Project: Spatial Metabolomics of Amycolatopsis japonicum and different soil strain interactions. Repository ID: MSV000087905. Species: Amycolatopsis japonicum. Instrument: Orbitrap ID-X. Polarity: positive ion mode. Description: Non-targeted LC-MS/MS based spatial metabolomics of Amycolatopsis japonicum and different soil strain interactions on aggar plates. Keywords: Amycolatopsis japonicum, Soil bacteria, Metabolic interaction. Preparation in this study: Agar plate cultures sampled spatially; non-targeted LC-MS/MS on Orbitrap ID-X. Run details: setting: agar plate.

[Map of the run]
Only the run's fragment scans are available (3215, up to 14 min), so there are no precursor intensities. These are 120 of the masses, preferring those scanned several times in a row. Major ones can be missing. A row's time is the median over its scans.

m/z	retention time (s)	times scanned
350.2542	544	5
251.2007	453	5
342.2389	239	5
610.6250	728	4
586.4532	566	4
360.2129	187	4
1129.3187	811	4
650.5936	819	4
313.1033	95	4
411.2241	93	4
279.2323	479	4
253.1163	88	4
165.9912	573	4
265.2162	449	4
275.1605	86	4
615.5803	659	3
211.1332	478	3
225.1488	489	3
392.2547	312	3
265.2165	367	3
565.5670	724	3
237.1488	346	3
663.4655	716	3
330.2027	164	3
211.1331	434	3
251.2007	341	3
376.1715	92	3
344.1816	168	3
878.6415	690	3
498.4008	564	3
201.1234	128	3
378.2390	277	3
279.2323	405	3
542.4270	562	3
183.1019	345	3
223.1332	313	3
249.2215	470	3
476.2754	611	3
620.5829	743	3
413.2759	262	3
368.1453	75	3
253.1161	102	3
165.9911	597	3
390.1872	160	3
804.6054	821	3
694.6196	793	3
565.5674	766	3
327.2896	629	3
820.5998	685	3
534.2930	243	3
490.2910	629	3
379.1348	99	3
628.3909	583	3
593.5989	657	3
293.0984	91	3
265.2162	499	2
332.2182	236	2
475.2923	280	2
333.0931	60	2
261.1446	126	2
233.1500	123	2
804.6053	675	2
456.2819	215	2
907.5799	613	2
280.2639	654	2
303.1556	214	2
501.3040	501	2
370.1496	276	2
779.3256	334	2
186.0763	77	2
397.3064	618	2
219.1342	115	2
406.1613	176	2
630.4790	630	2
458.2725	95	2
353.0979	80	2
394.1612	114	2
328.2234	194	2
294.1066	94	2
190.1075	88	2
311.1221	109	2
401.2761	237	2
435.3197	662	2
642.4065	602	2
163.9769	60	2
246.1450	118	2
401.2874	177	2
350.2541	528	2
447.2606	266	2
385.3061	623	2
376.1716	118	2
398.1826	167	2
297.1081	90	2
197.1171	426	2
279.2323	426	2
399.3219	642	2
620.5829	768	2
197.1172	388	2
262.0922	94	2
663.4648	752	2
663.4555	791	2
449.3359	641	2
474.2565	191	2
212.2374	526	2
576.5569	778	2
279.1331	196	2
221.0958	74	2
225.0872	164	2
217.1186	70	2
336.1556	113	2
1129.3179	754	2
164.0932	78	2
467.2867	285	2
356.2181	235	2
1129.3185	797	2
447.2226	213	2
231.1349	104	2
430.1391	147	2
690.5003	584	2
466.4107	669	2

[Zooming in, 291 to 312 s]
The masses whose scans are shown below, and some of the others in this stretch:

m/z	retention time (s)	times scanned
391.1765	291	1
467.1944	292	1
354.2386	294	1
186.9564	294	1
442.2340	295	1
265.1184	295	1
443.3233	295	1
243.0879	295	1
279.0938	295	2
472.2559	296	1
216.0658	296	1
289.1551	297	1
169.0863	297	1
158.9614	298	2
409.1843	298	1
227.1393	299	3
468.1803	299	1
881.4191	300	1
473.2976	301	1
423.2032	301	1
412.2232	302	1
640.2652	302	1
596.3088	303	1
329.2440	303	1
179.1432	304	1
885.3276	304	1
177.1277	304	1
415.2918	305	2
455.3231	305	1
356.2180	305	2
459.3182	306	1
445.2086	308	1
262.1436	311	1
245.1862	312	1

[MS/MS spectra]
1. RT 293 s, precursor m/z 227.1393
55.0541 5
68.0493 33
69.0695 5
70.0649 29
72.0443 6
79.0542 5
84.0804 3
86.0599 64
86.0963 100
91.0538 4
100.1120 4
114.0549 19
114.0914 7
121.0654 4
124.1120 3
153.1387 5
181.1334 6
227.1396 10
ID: Tentative: cyclo(L-Leu-L-4-Hyp) (C11H18N2O3, [M+H]+), CC(C)CC1NC(=O)C2CC(O)CN2C1=O, or a close isomer. (Organic acids and derivatives > Carboxylic acids and derivatives).
Peaks: m/z 68.0493 C4H6N+; m/z 69.0695 C5H9+; m/z 70.0649 C4H8N+; m/z 72.0443 C3H6NO+; m/z 86.0599 C4H8NO+; m/z 86.0963 C5H12N+; m/z 114.0549 C5H8NO2+; m/z 114.0914 C6H12NO+; m/z 124.1120 C8H14N+; m/z 153.1387 C9H17N2+; m/z 181.1334 C10H17N2O+; m/z 227.1396 precursor

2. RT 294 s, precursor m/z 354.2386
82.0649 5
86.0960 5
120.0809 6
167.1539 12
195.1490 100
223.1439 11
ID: Likely formula C18H31N3O4 ([M+H]+, ion C18H32N3O4+). Class: Carboxylic acids and derivatives.
Peaks: m/z 82.0649 C5H8N+; m/z 86.0960 C5H12N+; m/z 120.0809 C8H10N+; m/z 167.1539 C10H19N2+; m/z 195.1490 C11H19N2O+; m/z 223.1439 C12H19N2O2+

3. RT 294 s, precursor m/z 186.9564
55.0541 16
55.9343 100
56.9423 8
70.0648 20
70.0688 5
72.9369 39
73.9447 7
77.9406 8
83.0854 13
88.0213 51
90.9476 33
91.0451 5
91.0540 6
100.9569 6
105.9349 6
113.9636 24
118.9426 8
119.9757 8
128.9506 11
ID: Reads as inorganic or metal-containing ion.

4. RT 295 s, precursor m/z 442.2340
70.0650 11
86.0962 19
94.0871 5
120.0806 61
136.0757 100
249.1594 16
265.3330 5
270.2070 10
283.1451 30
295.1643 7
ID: Likely formula C24H31N3O5 ([M+H]+, ion C24H32N3O5+). Class: Carboxylic acids and derivatives.
Candidates for C24H31N3O5 [M+H]+, with the chance of each: Tyr-Phe-Leu, CC(C)CC(NC(=O)C(Cc1ccccc1)NC(=O)C(N)Cc1ccc(O)cc1)C(=O)O, p=9%; Phe-Tyr-Leu, CC(C)CC(NC(=O)C(Cc1ccc(O)cc1)NC(=O)C(N)Cc1ccccc1)C(=O)O, p=8%; Phe-Tyr-Ile, CCC(C)C(NC(=O)C(Cc1ccc(O)cc1)NC(=O)C(N)Cc1ccccc1)C(=O)O, p=6%; Tyr-Phe-Ile, CCC(C)C(NC(=O)C(Cc1ccccc1)NC(=O)C(N)Cc1ccc(O)cc1)C(=O)O, p=4%; not listed, p=73%
Peaks: m/z 70.0650 C4H8N+; m/z 86.0962 C5H12N+; m/z 120.0806 C8H10N+; m/z 136.0757 C8H10NO+; m/z 249.1594 C14H21N2O2+; m/z 283.1451 C17H19N2O2+; m/z 295.1643 C15H23N2O4+

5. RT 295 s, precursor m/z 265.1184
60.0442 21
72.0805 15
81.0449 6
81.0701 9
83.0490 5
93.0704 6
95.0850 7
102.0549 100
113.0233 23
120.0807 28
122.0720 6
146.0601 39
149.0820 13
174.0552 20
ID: Likely formula C13H16N2O4 ([M+H]+, ion C13H17N2O4+).
Peaks: m/z 60.0442 C2H6NO+; m/z 72.0805 C4H10N+; m/z 81.0449 C4H5N2+; m/z 81.0701 C6H9+; m/z 83.0490 C5H7O+; m/z 93.0704 C7H9+; m/z 95.0850 C7H11+; m/z 102.0549 C4H8NO2+; m/z 113.0233 C5H5O3+; m/z 120.0807 C8H10N+; m/z 146.0601 C9H8NO+; m/z 174.0552 C10H8NO2+

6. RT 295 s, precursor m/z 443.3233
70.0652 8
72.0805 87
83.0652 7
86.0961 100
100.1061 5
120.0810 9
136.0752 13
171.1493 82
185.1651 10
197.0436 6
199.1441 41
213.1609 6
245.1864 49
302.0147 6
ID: Likely formula C22H42N4O5 ([M+H]+, ion C22H43N4O5+).
Peaks: m/z 70.0652 C4H8N+; m/z 72.0805 C4H10N+; m/z 86.0961 C5H12N+; m/z 120.0810 C8H10N+; m/z 136.0752 C8H10NO+; m/z 171.1493 C9H19N2O+; m/z 185.1651 C10H21N2O+; m/z 197.0436 C9H9O5+; m/z 199.1441 C10H19N2O2+; m/z 245.1864 C12H25N2O3+

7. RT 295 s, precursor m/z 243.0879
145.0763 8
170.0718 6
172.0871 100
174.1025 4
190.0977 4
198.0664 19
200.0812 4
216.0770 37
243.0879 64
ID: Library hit: lumichrome; C12H10N4O2; [M+H]+; Cc1cc2nc3nc(O)nc(O)c3nc2cc1C. Class: Organoheterocyclic compounds > Pteridines and derivatives.
Peaks: m/z 145.0763 C9H9N2+; m/z 170.0718 C10H8N3+; m/z 172.0871 C10H10N3+; m/z 198.0664 C11H8N3O+; m/z 200.0812 C11H10N3O+; m/z 216.0770 C11H10N3O2+; m/z 243.0879 precursor

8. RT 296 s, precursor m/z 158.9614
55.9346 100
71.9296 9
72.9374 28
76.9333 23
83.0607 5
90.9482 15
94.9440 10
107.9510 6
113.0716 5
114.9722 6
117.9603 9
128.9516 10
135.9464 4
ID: Reads as salt cluster ion.

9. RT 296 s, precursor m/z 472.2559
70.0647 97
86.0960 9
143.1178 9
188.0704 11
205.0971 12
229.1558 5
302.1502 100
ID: Likely formula C24H33N5O5 ([M+H]+, ion C24H34N5O5+).
Candidates for C24H33N5O5 [M+H]+, with the chance of each: CCC(C)C(NC(=O)CN)C(=O)N1CCCC1C(=O)NC(Cc1c[nH]c2ccccc12)C(=O)O (in silico), p=13%; CC(C)CC(NC(=O)CN)C(=O)N1CCCC1C(=O)NC(Cc1c[nH]c2ccccc12)C(=O)O (in silico), p=9%; not listed, p=78%
Peaks: m/z 70.0647 C4H8N+; m/z 86.0960 C5H12N+; m/z 143.1178 C7H15N2O+; m/z 188.0704 C11H10NO2+; m/z 205.0971 C11H13N2O2+; m/z 302.1502 C16H20N3O3+

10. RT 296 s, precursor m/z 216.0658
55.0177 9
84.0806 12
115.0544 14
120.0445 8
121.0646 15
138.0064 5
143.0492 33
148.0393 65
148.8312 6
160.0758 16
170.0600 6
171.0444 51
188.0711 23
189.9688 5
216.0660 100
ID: Composition C12H10NO3+; not identified further.
Peaks: m/z 55.0177 C3H3O+; m/z 115.0544 C9H7+; m/z 120.0445 C7H6NO+; m/z 143.0492 C10H7O+; m/z 148.0393 C8H6NO2+; m/z 160.0758 C10H10NO+; m/z 170.0600 C11H8NO+; m/z 171.0444 C11H7O2+; m/z 188.0711 C11H10NO2+; m/z 216.0660 precursor

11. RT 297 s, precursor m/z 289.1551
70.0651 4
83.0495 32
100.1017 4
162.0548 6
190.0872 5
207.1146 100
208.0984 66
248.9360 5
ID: Likely formula C16H20N2O3 ([M+H]+, ion C16H21N2O3+).

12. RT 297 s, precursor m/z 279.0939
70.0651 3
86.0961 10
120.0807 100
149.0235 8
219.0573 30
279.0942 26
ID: Small ions: 120.0807 C8H10N+, 86.0961 C5H12N+. Possible markers: 120.0807 (phenylalanine immonium). No formula scored well. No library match.

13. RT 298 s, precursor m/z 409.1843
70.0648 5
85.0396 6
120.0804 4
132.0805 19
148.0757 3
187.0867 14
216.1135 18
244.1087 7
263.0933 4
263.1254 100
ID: Losses from the precursor: C6H10O4 to 263.1254. Small ions: 132.0805 C9H10N+, 85.0396 C3H5N2O+. No formula scored well. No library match.

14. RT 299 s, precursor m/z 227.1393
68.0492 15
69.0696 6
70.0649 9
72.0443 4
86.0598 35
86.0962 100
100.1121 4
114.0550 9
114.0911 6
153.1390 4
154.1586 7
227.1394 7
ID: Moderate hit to cyclo(L-Leu-L-4-Hyp), CC(C)CC1NC(=O)C2CC(O)CN2C1=O; C11H18N2O3 as [M+H]+. The formula is firmer than the structure. (Organic acids and derivatives / Carboxylic acids and derivatives).
Peaks: m/z 68.0492 C4H6N+; m/z 86.0598 C4H8NO+; m/z 86.0962 C5H12N+; m/z 114.0550 C5H8NO2+; m/z 114.0911 C6H12NO+; m/z 153.1390 C9H17N2+; m/z 227.1394 precursor

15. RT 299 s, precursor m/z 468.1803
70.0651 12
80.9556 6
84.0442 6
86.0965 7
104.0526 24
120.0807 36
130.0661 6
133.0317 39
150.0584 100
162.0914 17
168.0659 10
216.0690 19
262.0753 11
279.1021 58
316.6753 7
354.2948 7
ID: Likely formula C21H29N3O7S ([M+H]+, ion C21H30N3O7S+). Class: Carboxylic acids and derivatives.
Candidates for C21H29N3O7S [M+H]+, with the chance of each: CSCCC(NC(=O)CCC(NC(=O)C(Cc1ccccc1)NC(C)=O)C(=O)O)C(=O)O (in silico), p=22%; not listed, p=78%
Peaks: m/z 70.0651 C4H8N+; m/z 84.0442 C4H6NO+; m/z 86.0965 C5H12N+; m/z 104.0526 C4H10NS+; m/z 120.0807 C8H10N+; m/z 133.0317 C5H9O2S+; m/z 150.0584 C5H12NO2S+; m/z 162.0914 C10H12NO+; m/z 168.0659 C8H10NO3+; m/z 216.0690 C9H14NO3S+; m/z 262.0753 C10H16NO5S+; m/z 279.1021 C18H15O3+

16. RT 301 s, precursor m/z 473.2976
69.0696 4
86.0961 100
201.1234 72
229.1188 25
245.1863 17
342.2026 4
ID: Likely formula C22H40N4O7 ([M+H]+, ion C22H41N4O7+). Class: Polypeptides.
Peaks: m/z 69.0696 C5H9+; m/z 86.0961 C5H12N+; m/z 201.1234 C9H17N2O3+; m/z 229.1188 C10H17N2O4+; m/z 245.1863 C12H25N2O3+; m/z 342.2026 C16H28N3O5+

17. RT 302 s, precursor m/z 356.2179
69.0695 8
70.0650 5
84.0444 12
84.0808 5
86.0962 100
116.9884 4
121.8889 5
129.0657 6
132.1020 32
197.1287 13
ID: Composition C17H30N3O5+; not identified further.
Peaks: m/z 69.0695 C5H9+; m/z 70.0650 C4H8N+; m/z 84.0444 C4H6NO+; m/z 84.0808 C5H10N+; m/z 86.0962 C5H12N+; m/z 129.0657 C5H9N2O2+; m/z 132.1020 C6H14NO2+; m/z 197.1287 C10H17N2O2+

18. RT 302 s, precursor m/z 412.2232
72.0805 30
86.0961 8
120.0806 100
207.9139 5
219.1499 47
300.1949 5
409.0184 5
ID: Likely formula C23H29N3O4 ([M+H]+, ion C23H30N3O4+).
Peaks: m/z 72.0805 C4H10N+; m/z 86.0961 C5H12N+; m/z 120.0806 C8H10N+; m/z 219.1499 C13H19N2O+; m/z 300.1949 C19H26NO2+

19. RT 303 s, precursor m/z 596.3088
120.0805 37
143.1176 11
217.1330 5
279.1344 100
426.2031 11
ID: Likely formula C31H41N5O7 ([M+H]+, ion C31H42N5O7+).
Candidates for C31H41N5O7 [M+H]+, with the chance of each: CCC(C)C(NC(=O)CN)C(=O)NC(Cc1ccccc1)C(=O)N1CCCC1C(=O)NC(Cc1ccc(O)cc1)C(=O)O (in silico), p=10%; not listed, p=90%
Peaks: m/z 120.0805 C8H10N+; m/z 143.1176 C7H15N2O+; m/z 217.1330 C13H17N2O+; m/z 279.1344 C14H19N2O4+; m/z 426.2031 C23H28N3O5+

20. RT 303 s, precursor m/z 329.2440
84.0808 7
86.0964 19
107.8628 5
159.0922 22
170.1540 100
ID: Candidate ion formulas, none certain: C17H33N2O4+ 0.87. Top candidate: [M+H]+ of C17H32N2O4. Under C17H33N2O4+: fragment formulas: 170.1540 C10H20NO+, 159.0922 C10H11N2+, 86.0964 C5H12N+, 84.0808 C5H10N+. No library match.

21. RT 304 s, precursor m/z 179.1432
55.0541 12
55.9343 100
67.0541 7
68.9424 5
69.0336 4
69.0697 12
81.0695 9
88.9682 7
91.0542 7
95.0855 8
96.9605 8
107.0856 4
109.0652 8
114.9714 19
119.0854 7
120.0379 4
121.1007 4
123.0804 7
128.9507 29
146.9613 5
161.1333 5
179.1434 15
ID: Likely formula C12H18O ([M+H]+, ion C12H19O+). Some main peaks are unassigned, so the spectrum may be mixed.

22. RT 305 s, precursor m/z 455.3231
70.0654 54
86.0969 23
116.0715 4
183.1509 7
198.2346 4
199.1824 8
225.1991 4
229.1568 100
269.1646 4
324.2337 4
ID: Likely formula C23H42N4O5 ([M+H]+, ion C23H43N4O5+). Class: Polypeptides.
Peaks: m/z 70.0654 C4H8N+; m/z 86.0969 C5H12N+; m/z 229.1568 C14H19N3+•

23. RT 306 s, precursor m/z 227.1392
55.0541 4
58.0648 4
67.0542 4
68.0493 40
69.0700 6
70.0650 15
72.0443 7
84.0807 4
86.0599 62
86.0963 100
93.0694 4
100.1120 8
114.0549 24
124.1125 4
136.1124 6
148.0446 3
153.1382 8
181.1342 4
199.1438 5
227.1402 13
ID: Tentative: cyclo(L-Leu-L-4-Hyp) (C11H18N2O3, [M+H]+), CC(C)CC1NC(=O)C2CC(O)CN2C1=O, or a close isomer. Class: Organic acids and derivatives / Carboxylic acids and derivatives.
Peaks: m/z 68.0493 C4H6N+; m/z 86.0599 C4H8NO+; m/z 86.0963 C5H12N+; m/z 114.0549 C5H8NO2+; m/z 136.1124 C9H14N+; m/z 153.1382 C9H17N2+; m/z 181.1342 C10H17N2O+; m/z 199.1438 C10H19N2O2+; m/z 227.1402 precursor

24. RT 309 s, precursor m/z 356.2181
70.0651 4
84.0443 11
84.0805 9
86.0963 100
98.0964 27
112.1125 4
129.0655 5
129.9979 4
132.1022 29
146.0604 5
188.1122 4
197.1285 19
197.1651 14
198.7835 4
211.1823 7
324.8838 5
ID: Composition C17H30N3O5+; not identified further.
Peaks: m/z 84.0443 C4H6NO+; m/z 84.0805 C5H10N+; m/z 86.0963 C5H12N+; m/z 98.0964 C6H12N+; m/z 129.0655 C5H9N2O2+; m/z 132.1022 C6H14NO2+; m/z 146.0604 C9H8NO+; m/z 197.1285 C10H17N2O2+; m/z 197.1651 C11H21N2O+

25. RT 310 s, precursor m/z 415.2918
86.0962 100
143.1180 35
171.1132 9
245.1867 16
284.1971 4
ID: Likely formula C20H38N4O5 ([M+H]+, ion C20H39N4O5+). Class: Polypeptides.
Peaks: m/z 86.0962 C5H12N+; m/z 143.1180 C7H15N2O+; m/z 171.1132 C8H15N2O2+; m/z 245.1867 C12H25N2O3+

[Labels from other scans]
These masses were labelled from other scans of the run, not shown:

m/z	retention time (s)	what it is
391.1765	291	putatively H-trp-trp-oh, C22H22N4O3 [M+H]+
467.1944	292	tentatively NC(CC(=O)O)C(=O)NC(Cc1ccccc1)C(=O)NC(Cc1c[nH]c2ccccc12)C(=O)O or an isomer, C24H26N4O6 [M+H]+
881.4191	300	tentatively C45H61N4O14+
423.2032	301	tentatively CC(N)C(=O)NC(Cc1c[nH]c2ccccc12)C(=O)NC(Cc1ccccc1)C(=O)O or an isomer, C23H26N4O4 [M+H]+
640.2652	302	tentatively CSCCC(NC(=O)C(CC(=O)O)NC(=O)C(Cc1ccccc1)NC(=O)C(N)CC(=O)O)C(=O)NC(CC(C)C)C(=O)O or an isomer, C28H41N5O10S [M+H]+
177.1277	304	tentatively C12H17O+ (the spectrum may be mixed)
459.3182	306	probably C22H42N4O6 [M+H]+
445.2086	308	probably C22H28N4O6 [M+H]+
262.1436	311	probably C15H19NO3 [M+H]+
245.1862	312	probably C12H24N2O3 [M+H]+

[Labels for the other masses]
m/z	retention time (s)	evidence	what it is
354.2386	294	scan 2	probably C18H31N3O4 [M+H]+
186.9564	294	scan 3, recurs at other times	probably an inorganic or metal-containing ion (perhaps background, or a peak's tail)
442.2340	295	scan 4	probably C24H31N3O5 [M+H]+
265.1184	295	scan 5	probably C13H16N2O4 [M+H]+
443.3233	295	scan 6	probably C22H42N4O5 [M+H]+
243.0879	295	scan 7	putatively lumichrome, C12H10N4O2 [M+H]+
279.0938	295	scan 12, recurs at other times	not assigned (perhaps background, or a peak's tail)
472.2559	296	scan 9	probably C24H33N5O5 [M+H]+
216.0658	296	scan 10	C12H10NO3+
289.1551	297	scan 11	probably C16H20N2O3 [M+H]+
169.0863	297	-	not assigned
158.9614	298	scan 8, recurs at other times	probably a salt cluster ion (perhaps background, or a peak's tail)
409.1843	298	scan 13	not assigned
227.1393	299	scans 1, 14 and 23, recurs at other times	tentatively cyclo(L-Leu-L-4-Hyp) or an isomer, C11H18N2O3 [M+H]+ (perhaps background, or a peak's tail)
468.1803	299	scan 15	probably C21H29N3O7S [M+H]+
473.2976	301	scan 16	probably C22H40N4O7 [M+H]+
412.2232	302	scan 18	probably C23H29N3O4 [M+H]+
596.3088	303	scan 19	probably C31H41N5O7 [M+H]+
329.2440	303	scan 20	not assigned
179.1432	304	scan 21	probably C12H18O [M+H]+ (the spectrum may be mixed)
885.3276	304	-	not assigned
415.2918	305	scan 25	probably C20H38N4O5 [M+H]+
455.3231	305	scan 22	probably C23H42N4O5 [M+H]+
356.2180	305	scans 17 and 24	C17H30N3O5+